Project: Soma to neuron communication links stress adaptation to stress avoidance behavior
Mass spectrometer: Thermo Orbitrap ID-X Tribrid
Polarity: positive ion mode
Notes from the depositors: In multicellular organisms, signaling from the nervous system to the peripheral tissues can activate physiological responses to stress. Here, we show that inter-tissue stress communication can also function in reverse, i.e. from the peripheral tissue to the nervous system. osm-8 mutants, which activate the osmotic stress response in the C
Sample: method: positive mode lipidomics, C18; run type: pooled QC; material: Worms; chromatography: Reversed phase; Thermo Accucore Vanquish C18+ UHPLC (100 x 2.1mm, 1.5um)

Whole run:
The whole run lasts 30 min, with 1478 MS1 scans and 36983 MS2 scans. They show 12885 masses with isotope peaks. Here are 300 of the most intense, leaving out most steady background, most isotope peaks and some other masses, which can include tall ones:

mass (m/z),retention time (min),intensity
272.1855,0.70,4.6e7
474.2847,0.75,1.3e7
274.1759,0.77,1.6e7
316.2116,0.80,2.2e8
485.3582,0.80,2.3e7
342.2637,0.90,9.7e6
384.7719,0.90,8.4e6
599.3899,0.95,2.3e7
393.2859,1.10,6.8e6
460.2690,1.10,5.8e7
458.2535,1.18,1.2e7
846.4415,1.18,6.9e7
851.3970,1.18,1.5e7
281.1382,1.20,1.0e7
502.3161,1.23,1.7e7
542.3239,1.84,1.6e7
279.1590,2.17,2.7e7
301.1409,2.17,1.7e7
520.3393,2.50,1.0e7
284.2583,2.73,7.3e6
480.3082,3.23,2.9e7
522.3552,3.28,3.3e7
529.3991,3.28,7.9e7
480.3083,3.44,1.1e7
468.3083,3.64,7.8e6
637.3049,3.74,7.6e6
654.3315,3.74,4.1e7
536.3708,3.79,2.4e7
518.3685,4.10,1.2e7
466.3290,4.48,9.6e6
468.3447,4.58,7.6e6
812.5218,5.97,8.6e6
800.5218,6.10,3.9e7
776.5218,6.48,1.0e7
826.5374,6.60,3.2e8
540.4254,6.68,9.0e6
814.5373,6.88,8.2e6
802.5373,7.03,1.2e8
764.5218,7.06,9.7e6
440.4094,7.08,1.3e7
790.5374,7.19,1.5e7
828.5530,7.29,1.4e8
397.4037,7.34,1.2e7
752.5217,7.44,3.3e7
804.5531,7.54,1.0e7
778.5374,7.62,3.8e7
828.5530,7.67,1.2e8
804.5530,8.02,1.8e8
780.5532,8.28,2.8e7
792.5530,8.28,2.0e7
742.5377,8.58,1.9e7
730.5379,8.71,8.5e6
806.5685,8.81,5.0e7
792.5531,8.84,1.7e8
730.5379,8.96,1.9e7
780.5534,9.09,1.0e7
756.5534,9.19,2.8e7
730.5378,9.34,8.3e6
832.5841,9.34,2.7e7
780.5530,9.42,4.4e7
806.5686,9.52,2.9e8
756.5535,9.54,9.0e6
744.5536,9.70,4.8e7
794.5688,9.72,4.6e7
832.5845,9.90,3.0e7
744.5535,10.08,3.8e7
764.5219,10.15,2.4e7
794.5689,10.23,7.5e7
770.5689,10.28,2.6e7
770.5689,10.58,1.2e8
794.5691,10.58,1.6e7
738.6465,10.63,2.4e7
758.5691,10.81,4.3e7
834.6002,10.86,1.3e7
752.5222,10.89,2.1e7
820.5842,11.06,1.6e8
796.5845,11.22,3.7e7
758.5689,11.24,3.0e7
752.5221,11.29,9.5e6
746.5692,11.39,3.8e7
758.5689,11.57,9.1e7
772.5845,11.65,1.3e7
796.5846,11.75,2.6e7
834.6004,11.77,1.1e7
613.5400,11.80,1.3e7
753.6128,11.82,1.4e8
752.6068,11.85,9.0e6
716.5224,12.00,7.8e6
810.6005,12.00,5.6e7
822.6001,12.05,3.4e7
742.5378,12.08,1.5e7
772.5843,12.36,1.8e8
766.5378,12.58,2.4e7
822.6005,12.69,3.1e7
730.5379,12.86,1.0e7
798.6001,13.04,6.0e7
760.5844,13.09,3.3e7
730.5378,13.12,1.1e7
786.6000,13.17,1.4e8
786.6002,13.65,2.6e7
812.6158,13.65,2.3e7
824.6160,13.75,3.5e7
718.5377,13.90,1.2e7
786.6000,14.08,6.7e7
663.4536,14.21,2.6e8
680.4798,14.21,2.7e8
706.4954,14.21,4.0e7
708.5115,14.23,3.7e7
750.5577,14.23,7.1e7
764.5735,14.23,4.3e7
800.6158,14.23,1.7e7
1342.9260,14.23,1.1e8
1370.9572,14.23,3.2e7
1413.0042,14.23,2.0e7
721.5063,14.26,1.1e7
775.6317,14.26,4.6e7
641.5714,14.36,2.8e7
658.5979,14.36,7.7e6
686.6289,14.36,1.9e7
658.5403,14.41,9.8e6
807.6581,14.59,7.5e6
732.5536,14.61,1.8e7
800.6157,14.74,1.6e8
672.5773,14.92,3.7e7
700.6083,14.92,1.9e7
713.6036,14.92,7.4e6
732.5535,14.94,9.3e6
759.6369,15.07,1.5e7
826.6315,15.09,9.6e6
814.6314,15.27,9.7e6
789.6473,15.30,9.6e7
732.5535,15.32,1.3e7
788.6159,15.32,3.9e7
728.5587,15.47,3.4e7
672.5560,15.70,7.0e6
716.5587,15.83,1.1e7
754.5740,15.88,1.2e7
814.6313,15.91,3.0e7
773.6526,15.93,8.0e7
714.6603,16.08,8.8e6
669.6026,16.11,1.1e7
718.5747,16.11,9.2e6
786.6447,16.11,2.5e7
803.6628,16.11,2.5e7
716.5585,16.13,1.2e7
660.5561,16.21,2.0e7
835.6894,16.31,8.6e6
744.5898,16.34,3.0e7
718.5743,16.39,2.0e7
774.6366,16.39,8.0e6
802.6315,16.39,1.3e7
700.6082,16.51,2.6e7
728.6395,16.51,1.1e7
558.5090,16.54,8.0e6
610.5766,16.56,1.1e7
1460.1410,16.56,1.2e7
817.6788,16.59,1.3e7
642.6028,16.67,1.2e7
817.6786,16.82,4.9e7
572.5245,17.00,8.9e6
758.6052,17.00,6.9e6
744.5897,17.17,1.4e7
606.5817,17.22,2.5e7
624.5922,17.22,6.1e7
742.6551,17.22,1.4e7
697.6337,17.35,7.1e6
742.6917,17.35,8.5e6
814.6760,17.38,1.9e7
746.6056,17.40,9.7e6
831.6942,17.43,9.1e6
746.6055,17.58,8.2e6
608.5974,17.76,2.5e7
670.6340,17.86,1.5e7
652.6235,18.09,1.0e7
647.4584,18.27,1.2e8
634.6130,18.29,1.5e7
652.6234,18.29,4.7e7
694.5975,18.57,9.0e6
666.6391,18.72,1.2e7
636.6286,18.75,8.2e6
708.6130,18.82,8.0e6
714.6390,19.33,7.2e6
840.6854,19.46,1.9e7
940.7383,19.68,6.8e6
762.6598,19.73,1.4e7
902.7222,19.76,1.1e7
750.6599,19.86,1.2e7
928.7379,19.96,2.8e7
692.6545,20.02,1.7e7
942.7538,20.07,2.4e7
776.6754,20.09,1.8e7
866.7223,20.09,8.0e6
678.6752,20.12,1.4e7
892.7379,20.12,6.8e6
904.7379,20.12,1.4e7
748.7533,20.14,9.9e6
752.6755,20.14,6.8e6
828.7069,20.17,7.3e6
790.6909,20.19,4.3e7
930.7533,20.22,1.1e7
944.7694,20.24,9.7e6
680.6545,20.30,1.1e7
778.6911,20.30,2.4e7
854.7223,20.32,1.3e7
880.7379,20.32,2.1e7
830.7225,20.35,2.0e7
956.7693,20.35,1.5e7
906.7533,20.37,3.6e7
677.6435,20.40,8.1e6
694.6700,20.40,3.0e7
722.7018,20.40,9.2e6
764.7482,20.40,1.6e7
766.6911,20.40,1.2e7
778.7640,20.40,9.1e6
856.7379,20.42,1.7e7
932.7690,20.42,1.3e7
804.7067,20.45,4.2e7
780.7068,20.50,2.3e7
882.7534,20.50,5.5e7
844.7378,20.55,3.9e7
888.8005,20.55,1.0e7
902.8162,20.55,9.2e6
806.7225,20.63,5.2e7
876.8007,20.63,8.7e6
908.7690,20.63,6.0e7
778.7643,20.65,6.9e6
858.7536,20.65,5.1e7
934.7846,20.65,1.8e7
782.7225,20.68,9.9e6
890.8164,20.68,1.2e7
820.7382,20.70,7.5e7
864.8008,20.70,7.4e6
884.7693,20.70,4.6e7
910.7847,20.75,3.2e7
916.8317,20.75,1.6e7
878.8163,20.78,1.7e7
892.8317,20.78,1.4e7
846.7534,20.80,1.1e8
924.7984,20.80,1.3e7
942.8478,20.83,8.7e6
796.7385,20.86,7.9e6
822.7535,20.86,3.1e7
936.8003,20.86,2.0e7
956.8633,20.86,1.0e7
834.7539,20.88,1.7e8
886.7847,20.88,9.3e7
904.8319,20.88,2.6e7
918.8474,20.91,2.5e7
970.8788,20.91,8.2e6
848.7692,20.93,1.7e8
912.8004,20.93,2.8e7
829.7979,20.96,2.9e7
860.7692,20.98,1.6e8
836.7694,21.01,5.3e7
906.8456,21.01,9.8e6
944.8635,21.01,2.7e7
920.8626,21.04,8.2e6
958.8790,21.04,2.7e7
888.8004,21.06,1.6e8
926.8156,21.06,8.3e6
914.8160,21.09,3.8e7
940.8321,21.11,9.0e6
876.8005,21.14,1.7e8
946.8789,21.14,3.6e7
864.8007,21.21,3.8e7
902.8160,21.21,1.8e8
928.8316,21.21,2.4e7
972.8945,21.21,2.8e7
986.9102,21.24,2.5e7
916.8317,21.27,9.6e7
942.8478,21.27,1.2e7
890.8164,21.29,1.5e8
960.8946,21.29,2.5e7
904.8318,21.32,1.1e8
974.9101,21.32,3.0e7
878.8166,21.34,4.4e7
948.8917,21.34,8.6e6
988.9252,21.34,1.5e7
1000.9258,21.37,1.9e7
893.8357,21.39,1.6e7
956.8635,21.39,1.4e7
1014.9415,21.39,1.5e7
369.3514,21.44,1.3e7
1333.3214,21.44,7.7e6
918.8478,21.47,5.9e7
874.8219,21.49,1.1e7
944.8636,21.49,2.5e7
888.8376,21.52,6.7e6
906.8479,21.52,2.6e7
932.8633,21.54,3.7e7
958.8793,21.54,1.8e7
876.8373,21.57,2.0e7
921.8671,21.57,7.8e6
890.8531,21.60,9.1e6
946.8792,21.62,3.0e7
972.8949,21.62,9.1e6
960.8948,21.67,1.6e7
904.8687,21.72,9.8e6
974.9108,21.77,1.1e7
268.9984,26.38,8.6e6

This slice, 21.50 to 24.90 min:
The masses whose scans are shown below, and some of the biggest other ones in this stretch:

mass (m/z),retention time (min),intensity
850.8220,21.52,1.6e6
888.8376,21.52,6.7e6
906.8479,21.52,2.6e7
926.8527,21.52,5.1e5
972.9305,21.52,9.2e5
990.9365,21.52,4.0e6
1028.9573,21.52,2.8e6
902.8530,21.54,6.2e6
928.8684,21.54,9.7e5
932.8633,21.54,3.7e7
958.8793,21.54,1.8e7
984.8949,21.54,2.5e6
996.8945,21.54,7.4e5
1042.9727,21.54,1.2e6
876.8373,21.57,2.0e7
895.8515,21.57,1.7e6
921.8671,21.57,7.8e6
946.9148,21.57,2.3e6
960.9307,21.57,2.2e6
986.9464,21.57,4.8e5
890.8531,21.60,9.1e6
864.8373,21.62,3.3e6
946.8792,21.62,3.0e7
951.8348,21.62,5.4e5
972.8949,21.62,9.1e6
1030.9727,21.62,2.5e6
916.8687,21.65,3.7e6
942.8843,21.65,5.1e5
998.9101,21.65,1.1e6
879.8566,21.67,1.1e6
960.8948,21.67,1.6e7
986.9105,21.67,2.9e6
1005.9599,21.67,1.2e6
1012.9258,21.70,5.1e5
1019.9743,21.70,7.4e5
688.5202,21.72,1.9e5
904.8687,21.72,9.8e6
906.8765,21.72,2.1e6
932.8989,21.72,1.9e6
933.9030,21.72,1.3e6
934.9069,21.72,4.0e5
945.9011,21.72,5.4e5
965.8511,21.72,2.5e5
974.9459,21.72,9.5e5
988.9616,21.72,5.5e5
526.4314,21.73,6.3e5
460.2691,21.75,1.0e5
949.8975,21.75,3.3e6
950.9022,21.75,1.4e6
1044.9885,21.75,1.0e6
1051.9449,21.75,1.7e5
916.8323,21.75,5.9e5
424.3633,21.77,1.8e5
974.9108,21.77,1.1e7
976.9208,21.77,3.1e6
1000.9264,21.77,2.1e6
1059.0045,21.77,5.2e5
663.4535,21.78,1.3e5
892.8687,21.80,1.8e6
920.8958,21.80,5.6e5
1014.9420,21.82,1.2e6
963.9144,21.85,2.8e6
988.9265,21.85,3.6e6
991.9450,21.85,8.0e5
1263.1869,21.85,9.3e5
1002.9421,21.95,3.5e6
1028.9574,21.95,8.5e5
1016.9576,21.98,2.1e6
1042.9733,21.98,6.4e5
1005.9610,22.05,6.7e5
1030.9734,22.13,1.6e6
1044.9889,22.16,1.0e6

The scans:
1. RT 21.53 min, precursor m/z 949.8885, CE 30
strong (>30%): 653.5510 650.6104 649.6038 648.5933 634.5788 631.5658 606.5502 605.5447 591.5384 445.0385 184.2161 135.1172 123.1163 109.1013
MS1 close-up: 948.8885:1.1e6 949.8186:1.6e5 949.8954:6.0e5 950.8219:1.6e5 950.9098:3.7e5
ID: Composition C59H117N2O6+; not identified further. This ion alone may not settle the call.

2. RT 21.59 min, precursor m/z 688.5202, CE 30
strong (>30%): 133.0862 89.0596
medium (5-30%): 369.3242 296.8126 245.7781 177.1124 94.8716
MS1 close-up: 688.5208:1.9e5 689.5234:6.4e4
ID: Likely formula C34H70O12 ([M+NH4]+, ion C34H74NO12+). (p = 0.84). Likely class: Organooxygen compounds.
Structure candidates for C34H70O12 [M+NH4]+, most likely first: CCCCCCCCCCCCOCCOCCOCCOCCOCCOCCOCCOCCOCCOCCOCCO 0.36; CCCCCCCCCCC(C)OCCOCCOCCOCCOCCOCCOCCOCCOCCOCCOCCO (in silico) 0.04; not listed 0.60

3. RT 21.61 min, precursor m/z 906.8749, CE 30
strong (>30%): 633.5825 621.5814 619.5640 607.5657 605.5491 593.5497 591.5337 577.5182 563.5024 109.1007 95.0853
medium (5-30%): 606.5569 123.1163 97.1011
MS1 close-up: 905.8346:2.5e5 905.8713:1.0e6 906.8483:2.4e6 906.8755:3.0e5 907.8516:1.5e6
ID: Best ion formula, uncertain: C58H114NO5+. The spectrum may be mixed.

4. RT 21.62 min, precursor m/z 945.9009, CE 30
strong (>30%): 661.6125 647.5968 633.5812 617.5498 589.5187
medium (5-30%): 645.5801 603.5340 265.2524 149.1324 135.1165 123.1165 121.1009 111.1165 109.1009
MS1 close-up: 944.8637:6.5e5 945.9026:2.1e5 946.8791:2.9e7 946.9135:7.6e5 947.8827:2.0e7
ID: Best ion formula, uncertain: C61H118NO5+. The spectrum may be mixed.

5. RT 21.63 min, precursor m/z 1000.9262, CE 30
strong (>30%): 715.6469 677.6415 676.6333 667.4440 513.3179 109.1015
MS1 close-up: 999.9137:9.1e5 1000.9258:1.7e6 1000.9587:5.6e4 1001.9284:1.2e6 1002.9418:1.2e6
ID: Best ion formula, uncertain: C64H122NO6+. (p = 0.75)

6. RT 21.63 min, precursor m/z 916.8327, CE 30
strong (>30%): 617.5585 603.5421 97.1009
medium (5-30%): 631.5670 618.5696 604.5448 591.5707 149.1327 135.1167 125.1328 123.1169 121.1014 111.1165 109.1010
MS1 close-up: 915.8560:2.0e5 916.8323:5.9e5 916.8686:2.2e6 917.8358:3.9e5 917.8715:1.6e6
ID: Composition C58H110NO6+; not identified further. (p = 0.99)

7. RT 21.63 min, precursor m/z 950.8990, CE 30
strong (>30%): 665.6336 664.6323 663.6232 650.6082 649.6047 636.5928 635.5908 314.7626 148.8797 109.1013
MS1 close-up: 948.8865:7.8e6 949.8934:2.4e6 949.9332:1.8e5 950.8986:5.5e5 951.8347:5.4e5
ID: Best ion formula, uncertain: C60H118NO6+. The selected precursor is its M+2 isotope peak.

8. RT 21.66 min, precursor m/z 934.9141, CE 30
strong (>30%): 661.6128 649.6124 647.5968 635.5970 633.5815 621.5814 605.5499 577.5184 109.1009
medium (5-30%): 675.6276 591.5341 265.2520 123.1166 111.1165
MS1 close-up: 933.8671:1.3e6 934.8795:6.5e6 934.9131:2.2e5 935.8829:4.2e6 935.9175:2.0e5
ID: By mass alone: 123.1166 C9H15+, 111.1165 C8H15+, 109.1009 C8H13+. No confident formula. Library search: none. The spectrum may be mixed.

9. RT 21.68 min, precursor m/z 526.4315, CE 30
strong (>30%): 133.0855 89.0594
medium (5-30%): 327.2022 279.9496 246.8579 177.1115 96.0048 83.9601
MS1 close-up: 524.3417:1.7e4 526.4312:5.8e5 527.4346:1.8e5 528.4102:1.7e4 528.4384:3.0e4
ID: Likely formula C27H56O8 ([M+NH4]+, ion C27H60NO8+). (p = 0.97). Likely class: Organooxygen compounds.
Structure candidates for C27H56O8 [M+NH4]+, most likely first: CCCCCCCCCCCCCOCCOCCOCCOCCOCCOCCOCCO 0.19; CCCCCCCCCCCC(C)OCCOCCOCCOCCOCCOCCOCCO (in silico) 0.10; not listed 0.71

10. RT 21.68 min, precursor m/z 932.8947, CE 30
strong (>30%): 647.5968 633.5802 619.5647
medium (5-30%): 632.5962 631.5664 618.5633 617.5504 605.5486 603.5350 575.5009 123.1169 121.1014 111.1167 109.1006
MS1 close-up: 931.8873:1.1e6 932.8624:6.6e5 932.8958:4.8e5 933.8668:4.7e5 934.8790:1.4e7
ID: By mass alone: 123.1169 C9H15+, 121.1014 C9H13+, 111.1167 C8H15+, 109.1006 C8H13+. No confident formula. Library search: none. The spectrum may be mixed.

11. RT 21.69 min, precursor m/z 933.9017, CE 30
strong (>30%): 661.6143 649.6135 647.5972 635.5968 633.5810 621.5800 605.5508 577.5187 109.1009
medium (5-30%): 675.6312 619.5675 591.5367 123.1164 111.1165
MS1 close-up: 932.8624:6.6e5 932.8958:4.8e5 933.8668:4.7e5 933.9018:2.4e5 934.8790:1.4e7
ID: By mass alone: 123.1164 C9H15+, 111.1165 C8H15+, 109.1009 C8H13+. No confident formula. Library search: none. The spectrum may be mixed.

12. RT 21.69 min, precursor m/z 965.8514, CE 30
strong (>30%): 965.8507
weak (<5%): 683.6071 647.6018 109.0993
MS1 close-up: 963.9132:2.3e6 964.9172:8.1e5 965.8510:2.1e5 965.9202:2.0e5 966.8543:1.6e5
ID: Best ion formula, uncertain: C61H114NaO6+. This ion alone may not settle the call. The spectrum may be mixed.

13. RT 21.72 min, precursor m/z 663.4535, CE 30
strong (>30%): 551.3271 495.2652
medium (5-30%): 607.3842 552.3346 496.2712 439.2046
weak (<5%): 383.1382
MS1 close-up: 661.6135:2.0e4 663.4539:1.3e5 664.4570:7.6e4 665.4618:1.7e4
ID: Putatively Tris(2,4-di-tert-butylphenyl)phosphate (C42H63O4P, [M+H]+): CC(C)(C)c1ccc(OP(=O)(Oc2ccc(C(C)(C)C)cc2C(C)(C)C)Oc2ccc(C(C)(C)C)cc2C(C)(C)C)c(C(C)(C)C)c1

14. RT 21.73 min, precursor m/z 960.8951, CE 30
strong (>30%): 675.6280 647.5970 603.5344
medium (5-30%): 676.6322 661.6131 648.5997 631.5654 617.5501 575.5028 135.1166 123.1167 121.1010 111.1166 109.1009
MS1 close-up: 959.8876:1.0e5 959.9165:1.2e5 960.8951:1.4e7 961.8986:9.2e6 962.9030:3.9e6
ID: triacylglycerol; TG 58:2; C61H114O6; [M+NH4]+.

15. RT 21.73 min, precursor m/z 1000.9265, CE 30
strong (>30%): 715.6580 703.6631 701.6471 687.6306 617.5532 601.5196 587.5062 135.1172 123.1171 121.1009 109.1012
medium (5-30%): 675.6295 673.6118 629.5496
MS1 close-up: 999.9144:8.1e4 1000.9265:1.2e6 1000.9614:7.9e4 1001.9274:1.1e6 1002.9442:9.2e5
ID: triacylglycerol; TG 61:3; C64H118O6; [M+NH4]+.

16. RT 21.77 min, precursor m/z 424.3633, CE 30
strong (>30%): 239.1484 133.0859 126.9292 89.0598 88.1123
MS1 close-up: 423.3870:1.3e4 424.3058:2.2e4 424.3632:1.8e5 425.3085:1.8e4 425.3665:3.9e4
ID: Composition C22H50NO6+; not identified further. (p = 0.90) Likely class: Organooxygen compounds.

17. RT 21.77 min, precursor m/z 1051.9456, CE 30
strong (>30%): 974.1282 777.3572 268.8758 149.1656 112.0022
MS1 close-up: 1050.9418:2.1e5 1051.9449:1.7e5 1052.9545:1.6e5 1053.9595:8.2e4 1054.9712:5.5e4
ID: Composition C68H124NO6+; not identified further. The selected precursor is its M+1 isotope peak.

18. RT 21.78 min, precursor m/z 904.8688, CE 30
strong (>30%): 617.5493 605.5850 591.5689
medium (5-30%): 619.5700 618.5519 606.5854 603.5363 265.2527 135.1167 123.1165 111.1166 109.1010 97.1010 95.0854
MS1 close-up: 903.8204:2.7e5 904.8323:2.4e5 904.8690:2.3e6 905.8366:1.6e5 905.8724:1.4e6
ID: Best ion formula, uncertain: C58H114NO5+.

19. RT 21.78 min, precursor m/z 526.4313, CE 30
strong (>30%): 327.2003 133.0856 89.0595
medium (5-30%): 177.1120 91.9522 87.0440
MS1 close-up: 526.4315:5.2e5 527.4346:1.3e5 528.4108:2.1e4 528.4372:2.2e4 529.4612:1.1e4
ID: Likely formula C27H56O8 ([M+NH4]+, ion C27H60NO8+). (p = 0.99). Likely class: Organooxygen compounds.
Structure candidates for C27H56O8 [M+NH4]+, most likely first: CCCCCCCCCCCCCOCCOCCOCCOCCOCCOCCOCCO 0.19; CCCCCCCCCCCC(C)OCCOCCOCCOCCOCCOCCOCCO (in silico) 0.10; not listed 0.71

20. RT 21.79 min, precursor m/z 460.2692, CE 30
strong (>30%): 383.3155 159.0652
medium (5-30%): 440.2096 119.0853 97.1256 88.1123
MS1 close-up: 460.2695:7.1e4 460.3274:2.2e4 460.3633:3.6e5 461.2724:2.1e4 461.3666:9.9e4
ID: By mass alone: 159.0652 C7H11O4+, 119.0853 C9H11+, 88.1123 C5H14N+. No confident formula. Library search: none. The spectrum may be mixed.

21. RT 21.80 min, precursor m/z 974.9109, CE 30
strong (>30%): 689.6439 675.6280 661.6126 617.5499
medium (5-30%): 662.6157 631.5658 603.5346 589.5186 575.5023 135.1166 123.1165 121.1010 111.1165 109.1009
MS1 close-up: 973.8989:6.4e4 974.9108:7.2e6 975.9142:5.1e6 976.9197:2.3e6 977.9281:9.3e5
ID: Lipid: TG 59:2 (C62H116O6, [M+NH4]+).

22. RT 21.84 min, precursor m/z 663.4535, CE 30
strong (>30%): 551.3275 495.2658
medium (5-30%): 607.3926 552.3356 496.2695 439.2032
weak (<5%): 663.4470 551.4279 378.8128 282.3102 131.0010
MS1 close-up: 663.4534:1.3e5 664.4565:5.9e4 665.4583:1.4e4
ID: Neutral formula C42H63O4P ([M+H]+); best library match Tris(2,4-di-tert-butylphenyl)phosphate, SMILES CC(C)(C)c1ccc(OP(=O)(Oc2ccc(C(C)(C)C)cc2C(C)(C)C)Oc2ccc(C(C)(C)C)cc2C(C)(C)C)c(C(C)(C)C)c1.

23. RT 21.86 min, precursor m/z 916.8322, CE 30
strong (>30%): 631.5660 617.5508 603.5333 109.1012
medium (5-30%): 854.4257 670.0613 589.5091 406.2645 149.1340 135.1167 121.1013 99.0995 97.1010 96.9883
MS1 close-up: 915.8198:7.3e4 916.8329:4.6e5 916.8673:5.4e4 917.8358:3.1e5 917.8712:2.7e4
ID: triacylglycerol; TG 55:3; C58H106O6; [M+NH4]+.

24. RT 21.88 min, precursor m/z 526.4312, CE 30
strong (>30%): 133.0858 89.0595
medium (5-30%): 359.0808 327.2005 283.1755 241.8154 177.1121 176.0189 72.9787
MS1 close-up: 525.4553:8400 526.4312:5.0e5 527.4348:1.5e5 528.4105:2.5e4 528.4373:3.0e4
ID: Likely formula C27H56O8 ([M+NH4]+, ion C27H60NO8+). (p = 0.98). Likely class: Organooxygen compounds.
Structure candidates for C27H56O8 [M+NH4]+, most likely first: CCCCCCCCCCCCCOCCOCCOCCOCCOCCOCCOCCO 0.19; CCCCCCCCCCCC(C)OCCOCCOCCOCCOCCOCCOCCO (in silico) 0.10; not listed 0.71

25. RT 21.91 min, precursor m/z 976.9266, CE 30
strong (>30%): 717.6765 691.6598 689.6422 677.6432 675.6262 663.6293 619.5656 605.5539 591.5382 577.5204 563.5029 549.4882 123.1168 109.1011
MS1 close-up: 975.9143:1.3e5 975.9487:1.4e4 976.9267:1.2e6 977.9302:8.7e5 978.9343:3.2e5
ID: triacylglycerol; TG 59:1; C62H118O6; [M+NH4]+.

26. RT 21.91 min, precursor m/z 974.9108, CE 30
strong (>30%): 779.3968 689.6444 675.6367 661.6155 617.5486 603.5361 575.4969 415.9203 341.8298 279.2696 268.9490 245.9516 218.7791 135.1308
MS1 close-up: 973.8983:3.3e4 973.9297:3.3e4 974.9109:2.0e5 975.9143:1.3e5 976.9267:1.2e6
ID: [M+NH4]+ of TG 59:2, C62H116O6 (rule-based lipid annotation). Sum composition; the individual chains are not resolved.

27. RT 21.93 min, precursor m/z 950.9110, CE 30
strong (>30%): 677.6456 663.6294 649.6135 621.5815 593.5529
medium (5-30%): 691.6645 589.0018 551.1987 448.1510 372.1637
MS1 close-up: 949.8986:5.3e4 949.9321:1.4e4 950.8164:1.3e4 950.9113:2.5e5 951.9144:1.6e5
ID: Lipid: TG 57:0 (C60H116O6, [M+NH4]+).

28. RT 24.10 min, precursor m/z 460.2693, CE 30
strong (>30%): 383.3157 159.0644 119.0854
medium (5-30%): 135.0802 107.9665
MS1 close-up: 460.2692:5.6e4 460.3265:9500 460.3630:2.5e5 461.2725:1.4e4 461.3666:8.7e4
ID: By mass alone: 135.0802 C9H11O+, 119.0854 C9H11+. No confident formula. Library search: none. The spectrum may be mixed.

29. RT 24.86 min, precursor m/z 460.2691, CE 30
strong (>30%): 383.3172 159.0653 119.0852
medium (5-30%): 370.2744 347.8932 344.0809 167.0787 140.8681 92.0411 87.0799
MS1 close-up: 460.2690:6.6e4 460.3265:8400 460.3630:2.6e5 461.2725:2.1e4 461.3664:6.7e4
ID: By mass alone: 159.0653 C7H11O4+, 119.0852 C9H11+, 87.0799 C5H11O+. No confident formula. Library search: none. The spectrum may be mixed.

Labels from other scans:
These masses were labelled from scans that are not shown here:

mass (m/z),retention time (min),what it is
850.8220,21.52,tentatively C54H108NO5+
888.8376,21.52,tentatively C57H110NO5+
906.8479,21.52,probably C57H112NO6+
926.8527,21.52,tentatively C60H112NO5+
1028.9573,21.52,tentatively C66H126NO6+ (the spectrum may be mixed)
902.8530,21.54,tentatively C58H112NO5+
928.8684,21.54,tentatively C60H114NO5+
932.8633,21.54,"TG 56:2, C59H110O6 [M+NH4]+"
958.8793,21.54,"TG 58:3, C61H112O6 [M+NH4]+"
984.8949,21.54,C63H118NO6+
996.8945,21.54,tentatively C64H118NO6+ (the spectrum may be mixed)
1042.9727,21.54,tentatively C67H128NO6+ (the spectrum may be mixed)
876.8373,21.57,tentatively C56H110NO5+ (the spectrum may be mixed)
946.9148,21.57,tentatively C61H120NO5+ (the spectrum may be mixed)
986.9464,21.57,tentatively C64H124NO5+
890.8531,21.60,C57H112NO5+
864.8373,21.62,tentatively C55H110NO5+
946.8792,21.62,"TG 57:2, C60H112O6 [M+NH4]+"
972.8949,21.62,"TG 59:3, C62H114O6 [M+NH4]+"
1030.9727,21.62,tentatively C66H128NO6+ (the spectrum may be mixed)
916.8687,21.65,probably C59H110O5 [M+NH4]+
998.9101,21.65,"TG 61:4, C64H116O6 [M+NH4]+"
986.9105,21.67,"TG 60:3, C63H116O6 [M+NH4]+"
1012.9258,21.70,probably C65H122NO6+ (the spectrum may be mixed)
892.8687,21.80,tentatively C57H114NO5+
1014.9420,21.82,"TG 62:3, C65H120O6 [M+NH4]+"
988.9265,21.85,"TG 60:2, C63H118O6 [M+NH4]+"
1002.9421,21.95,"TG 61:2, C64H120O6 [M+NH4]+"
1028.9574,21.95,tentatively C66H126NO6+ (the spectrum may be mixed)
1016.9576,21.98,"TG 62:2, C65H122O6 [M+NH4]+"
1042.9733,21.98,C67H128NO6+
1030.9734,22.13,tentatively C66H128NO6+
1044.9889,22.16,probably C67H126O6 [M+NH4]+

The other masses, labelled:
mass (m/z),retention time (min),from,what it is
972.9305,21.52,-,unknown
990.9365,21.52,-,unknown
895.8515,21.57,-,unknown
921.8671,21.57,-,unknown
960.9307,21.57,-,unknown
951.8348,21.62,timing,probably [M+Na]+ of the molecule that gives 946.8792 (TG 57:2)
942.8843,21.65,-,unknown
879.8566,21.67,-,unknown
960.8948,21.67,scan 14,"TG 58:2, C61H114O6 [M+NH4]+"
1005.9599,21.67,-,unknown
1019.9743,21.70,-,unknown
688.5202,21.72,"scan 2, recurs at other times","probably C34H70O12 [M+NH4]+ (perhaps background, or a peak's tail)"
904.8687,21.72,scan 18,tentatively C58H114NO5+
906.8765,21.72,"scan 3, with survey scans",probably an isotope peak of 904.8687
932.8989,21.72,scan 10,unknown
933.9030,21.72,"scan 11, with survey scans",probably an isotope peak of 932.8989
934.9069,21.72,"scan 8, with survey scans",probably an isotope peak of 932.8989
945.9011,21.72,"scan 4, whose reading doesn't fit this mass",unknown
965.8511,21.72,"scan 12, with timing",probably [M+Na]+ of the molecule that gives 960.8948 (TG 58:2)
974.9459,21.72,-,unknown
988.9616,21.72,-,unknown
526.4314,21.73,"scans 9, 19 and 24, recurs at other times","probably C27H56O8 [M+NH4]+ (perhaps background, or a peak's tail)"
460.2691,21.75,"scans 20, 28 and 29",unknown
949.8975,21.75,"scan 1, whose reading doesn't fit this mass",unknown
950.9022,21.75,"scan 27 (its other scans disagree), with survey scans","probably an isotope peak of 949.8975, and not the ion that its scan alone suggests"
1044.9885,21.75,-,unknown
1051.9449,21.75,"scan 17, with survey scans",probably an isotope peak of 1050.9415
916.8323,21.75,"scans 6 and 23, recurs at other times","TG 55:3, C58H106O6 [M+NH4]+ (perhaps background, or a peak's tail)"
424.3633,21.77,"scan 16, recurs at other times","C22H50NO6+ (perhaps background, or a peak's tail)"
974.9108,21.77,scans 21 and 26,"TG 59:2, C62H116O6 [M+NH4]+"
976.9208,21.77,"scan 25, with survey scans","probably an isotope peak of 974.9108, and not the ion that its scan alone suggests"
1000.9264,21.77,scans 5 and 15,"TG 61:3, C64H118O6 [M+NH4]+"
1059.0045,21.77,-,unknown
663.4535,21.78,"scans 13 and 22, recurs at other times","putatively Tris(2,4-di-tert-butylphenyl)phosphate, C42H63O4P [M+H]+, usually a lab contaminant (perhaps background, or a peak's tail)"
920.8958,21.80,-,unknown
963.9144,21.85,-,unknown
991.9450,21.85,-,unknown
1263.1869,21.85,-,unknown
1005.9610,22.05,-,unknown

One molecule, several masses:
- At 21.62 min, 2 masses probably come from one molecule, TG 57:2 (C60H112O6): 946.8792 [M+NH4]+ and 951.8348 [M+Na]+.
- At 21.67 min, 2 masses probably come from one molecule, TG 58:2 (C61H114O6): 960.8948 [M+NH4]+ and 965.8511 [M+Na]+.